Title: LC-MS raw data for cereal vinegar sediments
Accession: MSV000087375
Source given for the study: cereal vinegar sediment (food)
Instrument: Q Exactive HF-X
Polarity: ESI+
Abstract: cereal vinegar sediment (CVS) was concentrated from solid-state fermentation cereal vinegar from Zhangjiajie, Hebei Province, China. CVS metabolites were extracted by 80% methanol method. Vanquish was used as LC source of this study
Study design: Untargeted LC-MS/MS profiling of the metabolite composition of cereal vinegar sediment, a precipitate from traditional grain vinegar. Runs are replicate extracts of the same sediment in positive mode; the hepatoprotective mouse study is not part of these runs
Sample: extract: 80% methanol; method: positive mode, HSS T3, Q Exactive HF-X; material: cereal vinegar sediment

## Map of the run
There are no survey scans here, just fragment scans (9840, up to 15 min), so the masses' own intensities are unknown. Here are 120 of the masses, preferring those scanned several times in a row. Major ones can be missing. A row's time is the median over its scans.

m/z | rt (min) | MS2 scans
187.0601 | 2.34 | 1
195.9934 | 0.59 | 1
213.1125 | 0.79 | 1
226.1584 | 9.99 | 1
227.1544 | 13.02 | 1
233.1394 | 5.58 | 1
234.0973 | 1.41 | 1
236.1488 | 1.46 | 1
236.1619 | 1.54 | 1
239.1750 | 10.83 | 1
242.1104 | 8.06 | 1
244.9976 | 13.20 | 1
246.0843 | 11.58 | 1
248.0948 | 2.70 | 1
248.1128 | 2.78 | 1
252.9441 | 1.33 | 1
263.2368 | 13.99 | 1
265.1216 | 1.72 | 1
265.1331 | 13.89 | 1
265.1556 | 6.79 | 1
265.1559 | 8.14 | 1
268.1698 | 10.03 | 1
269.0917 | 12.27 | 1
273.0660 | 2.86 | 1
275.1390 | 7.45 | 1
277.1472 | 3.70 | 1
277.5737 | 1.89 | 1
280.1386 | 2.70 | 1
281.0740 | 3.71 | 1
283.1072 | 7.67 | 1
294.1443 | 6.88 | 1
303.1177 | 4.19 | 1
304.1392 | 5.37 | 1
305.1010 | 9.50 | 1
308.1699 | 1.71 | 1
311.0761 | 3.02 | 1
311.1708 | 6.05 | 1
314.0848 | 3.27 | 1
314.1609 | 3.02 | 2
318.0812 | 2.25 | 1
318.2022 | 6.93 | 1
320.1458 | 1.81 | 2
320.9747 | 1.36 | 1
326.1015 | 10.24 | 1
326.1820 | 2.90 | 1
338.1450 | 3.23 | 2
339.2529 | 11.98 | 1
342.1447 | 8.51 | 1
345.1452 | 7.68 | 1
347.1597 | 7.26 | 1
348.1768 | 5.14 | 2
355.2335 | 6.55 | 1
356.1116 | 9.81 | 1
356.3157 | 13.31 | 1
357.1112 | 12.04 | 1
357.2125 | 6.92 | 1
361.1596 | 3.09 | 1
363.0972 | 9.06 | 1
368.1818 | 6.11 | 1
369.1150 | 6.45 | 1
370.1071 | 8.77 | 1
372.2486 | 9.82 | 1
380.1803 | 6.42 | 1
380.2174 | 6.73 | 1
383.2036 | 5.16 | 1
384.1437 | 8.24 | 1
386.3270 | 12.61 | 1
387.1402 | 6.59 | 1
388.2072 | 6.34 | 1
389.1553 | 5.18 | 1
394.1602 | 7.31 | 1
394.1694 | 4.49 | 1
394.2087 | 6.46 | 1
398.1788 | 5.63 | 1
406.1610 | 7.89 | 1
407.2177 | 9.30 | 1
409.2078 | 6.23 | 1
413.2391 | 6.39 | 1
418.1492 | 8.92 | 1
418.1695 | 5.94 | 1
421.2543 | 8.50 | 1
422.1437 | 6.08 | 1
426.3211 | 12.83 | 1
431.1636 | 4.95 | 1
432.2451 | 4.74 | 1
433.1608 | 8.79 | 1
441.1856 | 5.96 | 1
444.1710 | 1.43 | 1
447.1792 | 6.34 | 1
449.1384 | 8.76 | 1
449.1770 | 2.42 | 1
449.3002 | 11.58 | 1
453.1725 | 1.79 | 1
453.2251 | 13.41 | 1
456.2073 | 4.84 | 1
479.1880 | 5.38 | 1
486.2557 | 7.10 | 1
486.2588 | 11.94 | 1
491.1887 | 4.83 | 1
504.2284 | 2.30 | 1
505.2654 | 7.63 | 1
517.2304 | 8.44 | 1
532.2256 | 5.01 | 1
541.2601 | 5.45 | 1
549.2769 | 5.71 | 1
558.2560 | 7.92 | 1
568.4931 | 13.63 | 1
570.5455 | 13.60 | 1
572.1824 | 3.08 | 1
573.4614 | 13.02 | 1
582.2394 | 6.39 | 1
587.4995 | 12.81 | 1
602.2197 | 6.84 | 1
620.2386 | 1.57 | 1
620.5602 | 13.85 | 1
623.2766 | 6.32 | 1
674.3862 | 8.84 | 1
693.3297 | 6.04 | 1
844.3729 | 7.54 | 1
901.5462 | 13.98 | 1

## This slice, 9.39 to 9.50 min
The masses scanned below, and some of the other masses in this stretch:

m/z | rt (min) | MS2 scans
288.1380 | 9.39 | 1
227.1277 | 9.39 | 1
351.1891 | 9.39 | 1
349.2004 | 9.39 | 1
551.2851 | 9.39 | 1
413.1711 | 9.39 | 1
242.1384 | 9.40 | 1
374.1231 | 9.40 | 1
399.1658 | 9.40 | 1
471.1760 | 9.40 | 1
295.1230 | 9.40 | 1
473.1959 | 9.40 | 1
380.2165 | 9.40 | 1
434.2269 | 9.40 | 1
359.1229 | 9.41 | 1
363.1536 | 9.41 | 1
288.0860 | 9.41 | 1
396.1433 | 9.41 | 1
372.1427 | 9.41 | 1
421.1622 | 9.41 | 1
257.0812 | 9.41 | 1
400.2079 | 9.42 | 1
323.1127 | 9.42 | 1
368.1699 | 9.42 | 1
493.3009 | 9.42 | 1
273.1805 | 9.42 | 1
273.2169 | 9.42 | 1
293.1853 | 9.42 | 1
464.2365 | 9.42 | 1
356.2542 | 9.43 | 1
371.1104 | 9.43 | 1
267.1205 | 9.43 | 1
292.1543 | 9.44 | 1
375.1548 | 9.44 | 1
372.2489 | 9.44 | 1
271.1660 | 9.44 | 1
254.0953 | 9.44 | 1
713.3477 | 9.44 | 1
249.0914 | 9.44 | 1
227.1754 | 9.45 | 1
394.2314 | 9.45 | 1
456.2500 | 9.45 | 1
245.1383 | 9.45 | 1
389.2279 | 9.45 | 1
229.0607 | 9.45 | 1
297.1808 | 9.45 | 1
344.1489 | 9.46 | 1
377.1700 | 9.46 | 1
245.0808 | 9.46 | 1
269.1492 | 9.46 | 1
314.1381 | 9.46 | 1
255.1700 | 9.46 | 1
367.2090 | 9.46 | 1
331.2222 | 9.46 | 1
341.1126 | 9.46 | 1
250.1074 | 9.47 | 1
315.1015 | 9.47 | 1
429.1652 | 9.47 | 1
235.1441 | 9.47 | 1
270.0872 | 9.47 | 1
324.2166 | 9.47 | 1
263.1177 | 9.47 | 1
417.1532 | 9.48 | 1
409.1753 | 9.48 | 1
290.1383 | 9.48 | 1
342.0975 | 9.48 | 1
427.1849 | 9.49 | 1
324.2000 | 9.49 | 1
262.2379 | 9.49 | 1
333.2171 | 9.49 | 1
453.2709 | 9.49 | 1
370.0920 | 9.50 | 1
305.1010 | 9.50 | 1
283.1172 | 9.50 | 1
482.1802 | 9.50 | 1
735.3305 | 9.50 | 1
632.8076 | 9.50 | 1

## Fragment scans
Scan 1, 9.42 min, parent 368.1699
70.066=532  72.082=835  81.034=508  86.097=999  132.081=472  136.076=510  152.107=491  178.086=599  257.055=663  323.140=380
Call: Best ion formula, uncertain: C18H26NO7+. This ion alone may not settle the call.
Annotated peaks:
m/z 178.086 C10H12NO2+
m/z 152.107 C9H14NO+
m/z 136.076 C8H10NO+
m/z 132.081 C9H10N+
m/z 86.097 C5H12N+
m/z 81.034 C5H5O+
m/z 72.082 C4H10N+
m/z 70.066 C4H8N+

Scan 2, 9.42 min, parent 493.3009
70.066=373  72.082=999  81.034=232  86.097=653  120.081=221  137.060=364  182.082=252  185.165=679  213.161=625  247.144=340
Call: Likely formula C25H40N4O6 ([M+H]+, ion C25H41N4O6+). This scan alone may not settle the call.
Annotated peaks:
m/z 247.144 C14H19N2O2+
m/z 213.161 C11H21N2O2+
m/z 185.165 C10H21N2O+
m/z 182.082 C9H12NO3+
m/z 137.060 C8H9O2+
m/z 120.081 C8H10N+
m/z 86.097 C5H12N+
m/z 81.034 C5H5O+
m/z 72.082 C4H10N+
m/z 70.066 C4H8N+

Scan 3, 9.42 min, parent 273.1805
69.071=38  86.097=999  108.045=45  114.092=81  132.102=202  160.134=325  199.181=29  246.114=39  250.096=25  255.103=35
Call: Likely formula C13H24N2O4 ([M+H]+, ion C13H25N2O4+). Likely class: Carboxylic acids and derivatives.
Annotated peaks:
m/z 160.134 C8H18NO2+
m/z 132.102 C6H14NO2+
m/z 114.092 C6H12NO+
m/z 108.045 C6H6NO+
m/z 86.097 C5H12N+

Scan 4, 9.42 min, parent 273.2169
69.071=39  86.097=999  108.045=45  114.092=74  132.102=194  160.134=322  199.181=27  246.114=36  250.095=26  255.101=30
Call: Likely formula C14H28N2O3 ([M+H]+, ion C14H29N2O3+). Likely class: Carboxylic acids and derivatives.
Annotated peaks:
m/z 160.134 C8H18NO2+
m/z 132.102 C6H14NO2+
m/z 114.092 C6H12NO+
m/z 108.045 C6H6NO+
m/z 86.097 C5H12N+

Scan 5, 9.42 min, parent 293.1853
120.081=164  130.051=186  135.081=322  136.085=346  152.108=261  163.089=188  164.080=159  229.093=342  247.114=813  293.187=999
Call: Small ions: 152.108 C9H14NO+, 135.081 C9H11O+, 130.051 C5H8NO3+, 120.081 C8H10N+. Often a marker: 120.081 (phenylalanine immonium); isomers are possible.

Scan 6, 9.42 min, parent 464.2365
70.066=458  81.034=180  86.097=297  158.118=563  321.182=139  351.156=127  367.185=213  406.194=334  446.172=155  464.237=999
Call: Small ions: 158.118 C8H16NO2+, 86.097 C5H12N+, 81.034 C5H5O+, 70.066 C4H8N+. Often a marker: 86.097 (leucine or isoleucine immonium), 70.066 (proline immonium); isomers are possible.

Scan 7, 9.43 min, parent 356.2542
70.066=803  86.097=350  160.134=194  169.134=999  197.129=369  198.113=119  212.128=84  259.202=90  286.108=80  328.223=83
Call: Likely formula C18H33N3O4 ([M+H]+, ion C18H34N3O4+).
Annotated peaks:
m/z 259.202 C13H27N2O3+
m/z 212.128 C11H18NO3+
m/z 198.113 C10H16NO3+
m/z 197.129 C10H17N2O2+
m/z 169.134 C9H17N2O+
m/z 160.134 C8H18NO2+
m/z 86.097 C5H12N+
m/z 70.066 C4H8N+

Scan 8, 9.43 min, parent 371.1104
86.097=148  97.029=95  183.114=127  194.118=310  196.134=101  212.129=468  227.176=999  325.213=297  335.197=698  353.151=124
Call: Small ions: 97.029 C5H5O2+, 86.097 C5H12N+.

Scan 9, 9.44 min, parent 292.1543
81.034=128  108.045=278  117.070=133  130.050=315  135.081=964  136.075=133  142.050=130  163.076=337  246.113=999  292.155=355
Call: Likely formula C16H21NO4 ([M+H]+, ion C16H22NO4+).
Annotated peaks:
m/z 292.155 precursor
m/z 246.113 C14H16NO3+
m/z 163.076 C10H11O2+
m/z 142.050 C6H8NO3+
m/z 136.075 C8H10NO+
m/z 135.081 C9H11O+
m/z 130.050 C5H8NO3+
m/z 117.070 C9H9+
m/z 108.045 C6H6NO+
m/z 81.034 C5H5O+

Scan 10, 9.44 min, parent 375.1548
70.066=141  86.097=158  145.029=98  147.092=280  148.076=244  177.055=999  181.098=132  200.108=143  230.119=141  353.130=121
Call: Likely formula C19H22N2O6 ([M+H]+, ion C19H23N2O6+).
Annotated peaks:
m/z 230.119 C14H16NO2+
m/z 200.108 C13H14NO+
m/z 181.098 C9H13N2O2+
m/z 177.055 C10H9O3+
m/z 148.076 C9H10NO+
m/z 147.092 C9H11N2+
m/z 145.029 C9H5O2+
m/z 86.097 C5H12N+
m/z 70.066 C4H8N+

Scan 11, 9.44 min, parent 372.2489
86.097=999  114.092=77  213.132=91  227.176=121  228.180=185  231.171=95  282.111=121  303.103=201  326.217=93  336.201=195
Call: Likely formula C18H33N3O5 ([M+H]+, ion C18H34N3O5+).
Annotated peaks:
m/z 231.171 C11H23N2O3+
m/z 227.176 C12H23N2O2+
m/z 114.092 C6H12NO+
m/z 86.097 C5H12N+

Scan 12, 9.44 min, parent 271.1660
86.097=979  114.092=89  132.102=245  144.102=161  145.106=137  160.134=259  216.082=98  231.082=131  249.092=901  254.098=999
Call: Best ion formula, uncertain: C13H23N2O4+. This scan alone may not settle the call. Much of the strong signal is not assigned to this ion.

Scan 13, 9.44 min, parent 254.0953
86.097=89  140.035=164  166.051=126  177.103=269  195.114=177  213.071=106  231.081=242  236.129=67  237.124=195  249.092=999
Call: Small ions: 86.097 C5H12N+.

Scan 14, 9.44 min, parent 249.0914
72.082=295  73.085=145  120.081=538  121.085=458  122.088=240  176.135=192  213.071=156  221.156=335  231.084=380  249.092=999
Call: Precursor loses 2 H2O to 213.071. Small ions: 120.081 C8H10N+, 72.082 C4H10N+. Often a marker: 120.081 (phenylalanine immonium); isomers are possible.

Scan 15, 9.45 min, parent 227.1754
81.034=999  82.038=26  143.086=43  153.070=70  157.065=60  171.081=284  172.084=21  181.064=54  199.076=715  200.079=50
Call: Likely formula C12H22N2O2 ([M+H]+, ion C12H23N2O2+). Likely class: Carboxylic acids and derivatives.
Structure candidates for C12H22N2O2 [M+H]+, most likely first:
Cyclo(L-leucyl-leucyl), CC(C)CC1NC(=O)C(CC(C)C)NC1=O 0.09
Cyclo-(Leu-Ile), CCC(C)C1N=C(O)C(CC(C)C)N=C1O 0.05
other 0.86
Annotated peaks:
m/z 81.034 C5H5O+

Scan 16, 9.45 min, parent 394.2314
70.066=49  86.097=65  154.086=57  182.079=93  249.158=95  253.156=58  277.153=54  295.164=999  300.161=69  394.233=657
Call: Elutes with scan 11, and the two masses fit one molecule, C18H33N3O5, as [M+H]+ there and [M+Na]+ here. The ion is then C18H33N3NaO5+.
Annotated peaks:
m/z 394.233 precursor
m/z 295.164 C13H24N2NaO4+
m/z 277.153 C13H22N2NaO3+
m/z 253.156 C13H21N2O3+
m/z 249.158 C12H22N2NaO2+
m/z 182.079 C7H13NNaO3+
m/z 154.086 C6H13NNaO2+
m/z 86.097 C5H12N+
m/z 70.066 C4H8N+

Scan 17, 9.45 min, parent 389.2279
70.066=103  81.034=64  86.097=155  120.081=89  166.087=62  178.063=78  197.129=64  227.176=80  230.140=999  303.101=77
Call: Likely formula C18H32N2O7 ([M+H]+, ion C18H33N2O7+). Likely class: Carboxylic acids and derivatives.
Annotated peaks:
m/z 230.140 C11H20NO4+
m/z 227.176 C12H23N2O2+
m/z 197.129 C10H17N2O2+
m/z 166.087 C9H12NO2+
m/z 120.081 C8H10N+
m/z 86.097 C5H12N+
m/z 81.034 C5H5O+
m/z 70.066 C4H8N+

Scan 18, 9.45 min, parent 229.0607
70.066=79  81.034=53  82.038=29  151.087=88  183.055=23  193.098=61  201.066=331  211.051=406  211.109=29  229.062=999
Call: Likely formula C12H8N2O3 ([M+H]+, ion C12H9N2O3+).

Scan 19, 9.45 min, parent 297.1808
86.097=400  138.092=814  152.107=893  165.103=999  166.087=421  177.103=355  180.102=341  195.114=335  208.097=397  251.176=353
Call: Composition C15H25N2O4+; not identified further.
Annotated peaks:
m/z 251.176 C14H23N2O2+
m/z 208.097 C11H14NO3+
m/z 195.114 C10H15N2O2+
m/z 180.102 C10H14NO2+
m/z 177.103 C10H13N2O+
m/z 166.087 C9H12NO2+
m/z 165.103 C9H13N2O+
m/z 152.107 C9H14NO+
m/z 138.092 C8H12NO+
m/z 86.097 C5H12N+

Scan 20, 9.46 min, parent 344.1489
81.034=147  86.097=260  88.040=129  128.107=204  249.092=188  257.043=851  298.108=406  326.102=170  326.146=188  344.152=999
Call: Best ion formula, uncertain: C19H22NO5+.
Annotated peaks:
m/z 344.152 precursor
m/z 298.108 C17H16NO4+
m/z 249.092 C17H13O2+
m/z 128.107 C7H14NO+
m/z 88.040 C3H6NO2+
m/z 86.097 C5H12N+
m/z 81.034 C5H5O+

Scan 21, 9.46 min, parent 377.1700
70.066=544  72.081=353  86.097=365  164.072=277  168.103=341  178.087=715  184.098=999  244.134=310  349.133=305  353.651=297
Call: Ranked ion formulas (unconfirmed): C19H25N2O6+ 0.72. If right, neutral C19H24N2O6, [M+H]+. Assuming C19H25N2O6+: peaks explained: 244.134 C15H18NO2+, 184.098 C9H14NO3+, 178.087 C10H12NO2+, 168.103 C9H14NO2+, 164.072 C9H10NO2+, 86.097 C5H12N+, 72.081 C4H10N+, 70.066 C4H8N+.

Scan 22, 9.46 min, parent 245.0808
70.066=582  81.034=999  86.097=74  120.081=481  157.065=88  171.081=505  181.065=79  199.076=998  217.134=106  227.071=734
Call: Precursor loses H2O to 227.071, CH2O2 to 199.076, C2H2O3 to 171.081. Small ions: 86.097 C5H12N+, 81.034 C5H5O+, 70.066 C4H8N+. Often a marker: 70.066 (proline immonium); isomers are possible.

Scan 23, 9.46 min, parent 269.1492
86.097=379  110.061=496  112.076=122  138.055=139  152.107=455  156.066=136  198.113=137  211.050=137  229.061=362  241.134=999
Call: Best ion formula, uncertain: C13H21N2O4+.
Annotated peaks:
m/z 198.113 C10H16NO3+
m/z 156.066 C7H10NO3+
m/z 152.107 C9H14NO+
m/z 138.055 C7H8NO2+
m/z 112.076 C6H10NO+
m/z 110.061 C6H8NO+
m/z 86.097 C5H12N+

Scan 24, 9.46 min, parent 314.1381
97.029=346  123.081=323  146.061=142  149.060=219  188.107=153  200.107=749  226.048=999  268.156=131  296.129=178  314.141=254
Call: Likely formula C18H19NO4 ([M+H]+, ion C18H20NO4+).
Annotated peaks:
m/z 314.141 precursor
m/z 296.129 C18H18NO3+
m/z 200.107 C13H14NO+
m/z 188.107 C12H14NO+
m/z 149.060 C9H9O2+
m/z 146.061 C9H8NO+
m/z 123.081 C8H11O+
m/z 97.029 C5H5O2+

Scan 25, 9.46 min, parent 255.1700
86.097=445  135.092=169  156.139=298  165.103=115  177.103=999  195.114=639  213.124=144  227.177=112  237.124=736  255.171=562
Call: Best ion formula, uncertain: C13H23N2O3+.
Annotated peaks:
m/z 255.171 precursor
m/z 227.177 C12H23N2O2+
m/z 213.124 C10H17N2O3+
m/z 195.114 C10H15N2O2+
m/z 177.103 C10H13N2O+
m/z 165.103 C9H13N2O+
m/z 156.139 C9H18NO+
m/z 135.092 C8H11N2+
m/z 86.097 C5H12N+

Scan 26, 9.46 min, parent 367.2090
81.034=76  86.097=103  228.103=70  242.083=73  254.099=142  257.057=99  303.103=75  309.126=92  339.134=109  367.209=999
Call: Small ions: 86.097 C5H12N+, 81.034 C5H5O+. Often a marker: 86.097 (leucine or isoleucine immonium); isomers are possible.

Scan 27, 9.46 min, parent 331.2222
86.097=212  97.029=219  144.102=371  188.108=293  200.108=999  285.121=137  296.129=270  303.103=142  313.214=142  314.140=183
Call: Precursor loses H2O to 313.214. Ranked ion formulas (unconfirmed): C16H31N2O5+ 0.79. If right, neutral C16H30N2O5, [M+H]+. Assuming C16H31N2O5+: peaks explained: 313.214 C16H29N2O4+, 200.108 C13H14NO+, 144.102 C7H14NO2+, 97.029 C5H5O2+, 86.097 C5H12N+.

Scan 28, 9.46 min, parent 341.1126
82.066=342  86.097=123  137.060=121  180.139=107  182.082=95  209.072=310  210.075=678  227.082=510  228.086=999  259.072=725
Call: Precursor loses C5H8O4 to 209.072. Small ions: 86.097 C5H12N+, 82.066 C5H8N+.

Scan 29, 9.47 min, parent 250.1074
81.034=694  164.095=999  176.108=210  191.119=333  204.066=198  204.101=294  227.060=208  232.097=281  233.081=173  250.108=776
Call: Best ion formula, uncertain: C13H16NO4+.

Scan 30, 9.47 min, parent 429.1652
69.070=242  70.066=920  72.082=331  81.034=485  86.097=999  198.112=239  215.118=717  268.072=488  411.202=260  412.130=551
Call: Small ions: 86.097 C5H12N+, 81.034 C5H5O+, 72.082 C4H10N+, 70.066 C4H8N+, 69.070 C5H9+. Often a marker: 86.097 (leucine or isoleucine immonium), 70.066 (proline immonium); isomers are possible.

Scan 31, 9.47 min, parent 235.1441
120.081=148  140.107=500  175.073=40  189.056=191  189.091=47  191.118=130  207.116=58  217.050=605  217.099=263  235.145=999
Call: Composition C13H19N2O2+; not identified further. Possibly formed in the source.

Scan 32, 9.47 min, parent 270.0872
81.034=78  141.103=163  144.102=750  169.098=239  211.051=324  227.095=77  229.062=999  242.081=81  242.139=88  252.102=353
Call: Composition C14H12N3O3+; not identified further. This ion alone may not settle the call.

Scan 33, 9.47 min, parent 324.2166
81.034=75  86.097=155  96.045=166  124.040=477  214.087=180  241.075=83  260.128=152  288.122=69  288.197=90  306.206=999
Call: Likely formula C18H29NO4 ([M+H]+, ion C18H30NO4+).

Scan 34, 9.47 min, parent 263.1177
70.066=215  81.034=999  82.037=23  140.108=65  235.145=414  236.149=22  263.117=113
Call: Small ions: 140.108 C8H14NO+, 81.034 C5H5O+, 70.066 C4H8N+. Often a marker: 70.066 (proline immonium); isomers are possible.

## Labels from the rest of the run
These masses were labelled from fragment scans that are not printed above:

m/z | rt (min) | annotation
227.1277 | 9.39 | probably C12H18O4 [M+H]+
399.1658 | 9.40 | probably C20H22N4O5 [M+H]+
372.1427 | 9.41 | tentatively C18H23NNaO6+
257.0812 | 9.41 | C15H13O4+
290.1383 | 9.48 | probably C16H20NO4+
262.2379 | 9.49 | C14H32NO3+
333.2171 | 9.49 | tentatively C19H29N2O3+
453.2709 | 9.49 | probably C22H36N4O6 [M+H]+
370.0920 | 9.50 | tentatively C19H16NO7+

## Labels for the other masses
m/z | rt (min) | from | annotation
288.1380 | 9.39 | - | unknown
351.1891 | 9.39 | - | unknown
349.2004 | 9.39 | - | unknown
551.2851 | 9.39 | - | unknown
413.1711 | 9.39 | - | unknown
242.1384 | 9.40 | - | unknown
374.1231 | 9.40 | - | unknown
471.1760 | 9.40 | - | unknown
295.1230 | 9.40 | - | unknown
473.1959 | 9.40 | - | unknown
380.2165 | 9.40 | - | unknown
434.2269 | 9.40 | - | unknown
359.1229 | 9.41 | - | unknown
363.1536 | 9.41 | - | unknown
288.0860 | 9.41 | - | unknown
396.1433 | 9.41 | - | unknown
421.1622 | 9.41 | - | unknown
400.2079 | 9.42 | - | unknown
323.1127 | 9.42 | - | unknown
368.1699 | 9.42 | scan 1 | tentatively C18H26NO7+
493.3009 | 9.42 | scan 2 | probably C25H40N4O6 [M+H]+
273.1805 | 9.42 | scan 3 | probably C13H24N2O4 [M+H]+
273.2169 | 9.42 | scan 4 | probably C14H28N2O3 [M+H]+
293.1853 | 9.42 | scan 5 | unknown
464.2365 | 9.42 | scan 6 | unknown
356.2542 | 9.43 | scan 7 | probably C18H33N3O4 [M+H]+
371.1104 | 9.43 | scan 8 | unknown
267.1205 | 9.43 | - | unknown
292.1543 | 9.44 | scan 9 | probably C16H21NO4 [M+H]+
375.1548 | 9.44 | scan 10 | probably C19H22N2O6 [M+H]+
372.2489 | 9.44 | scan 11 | probably C18H33N3O5 [M+H]+
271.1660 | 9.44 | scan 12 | tentatively C13H23N2O4+ (the spectrum may be mixed)
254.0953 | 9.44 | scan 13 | unknown
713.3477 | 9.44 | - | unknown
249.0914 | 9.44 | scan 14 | unknown
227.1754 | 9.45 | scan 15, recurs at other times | probably C12H22N2O2 [M+H]+ (perhaps background, or a peak's tail)
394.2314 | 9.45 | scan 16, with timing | probably [M+Na]+ of the molecule that gives 372.2489 (C18H33N3O5)
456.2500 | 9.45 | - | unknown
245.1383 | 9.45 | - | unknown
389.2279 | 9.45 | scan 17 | probably C18H32N2O7 [M+H]+
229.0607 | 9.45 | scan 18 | probably C12H8N2O3 [M+H]+
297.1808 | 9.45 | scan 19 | C15H25N2O4+
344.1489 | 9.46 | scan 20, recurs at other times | tentatively C19H22NO5+ (perhaps background, or a peak's tail)
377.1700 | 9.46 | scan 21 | unknown
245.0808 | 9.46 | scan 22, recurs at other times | unknown (perhaps background, or a peak's tail)
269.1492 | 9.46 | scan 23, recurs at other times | tentatively C13H21N2O4+ (perhaps background, or a peak's tail)
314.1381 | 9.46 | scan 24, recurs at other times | probably C18H19NO4 [M+H]+ (perhaps background, or a peak's tail)
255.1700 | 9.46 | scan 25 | tentatively C13H23N2O3+
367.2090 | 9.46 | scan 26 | unknown
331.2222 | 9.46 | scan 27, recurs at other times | unknown (perhaps background, or a peak's tail)
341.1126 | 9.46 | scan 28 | unknown
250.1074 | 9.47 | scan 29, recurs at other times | tentatively C13H16NO4+ (perhaps background, or a peak's tail)
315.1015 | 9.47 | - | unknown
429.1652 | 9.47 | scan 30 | unknown
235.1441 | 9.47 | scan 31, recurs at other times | probably C13H19N2O2+ (perhaps background, or a peak's tail)
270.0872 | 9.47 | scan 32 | probably C14H12N3O3+
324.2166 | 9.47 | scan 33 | probably C18H29NO4 [M+H]+
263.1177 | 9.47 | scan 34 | unknown
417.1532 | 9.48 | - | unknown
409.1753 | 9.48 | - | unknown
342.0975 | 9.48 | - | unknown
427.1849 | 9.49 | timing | probably [M+K]+ of the molecule that gives 389.2279 (C18H32N2O7)
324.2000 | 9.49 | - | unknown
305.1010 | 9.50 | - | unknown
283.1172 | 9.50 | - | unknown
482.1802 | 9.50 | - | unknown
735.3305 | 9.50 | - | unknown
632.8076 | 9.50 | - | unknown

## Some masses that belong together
- At 9.44 min, 2 masses probably come from one molecule, C18H33N3O5: 372.2489 [M+H]+ and 394.2314 [M+Na]+.
- At 9.45 min, 2 masses probably come from one molecule, C18H32N2O7: 389.2279 [M+H]+ and 427.1849 [M+K]+.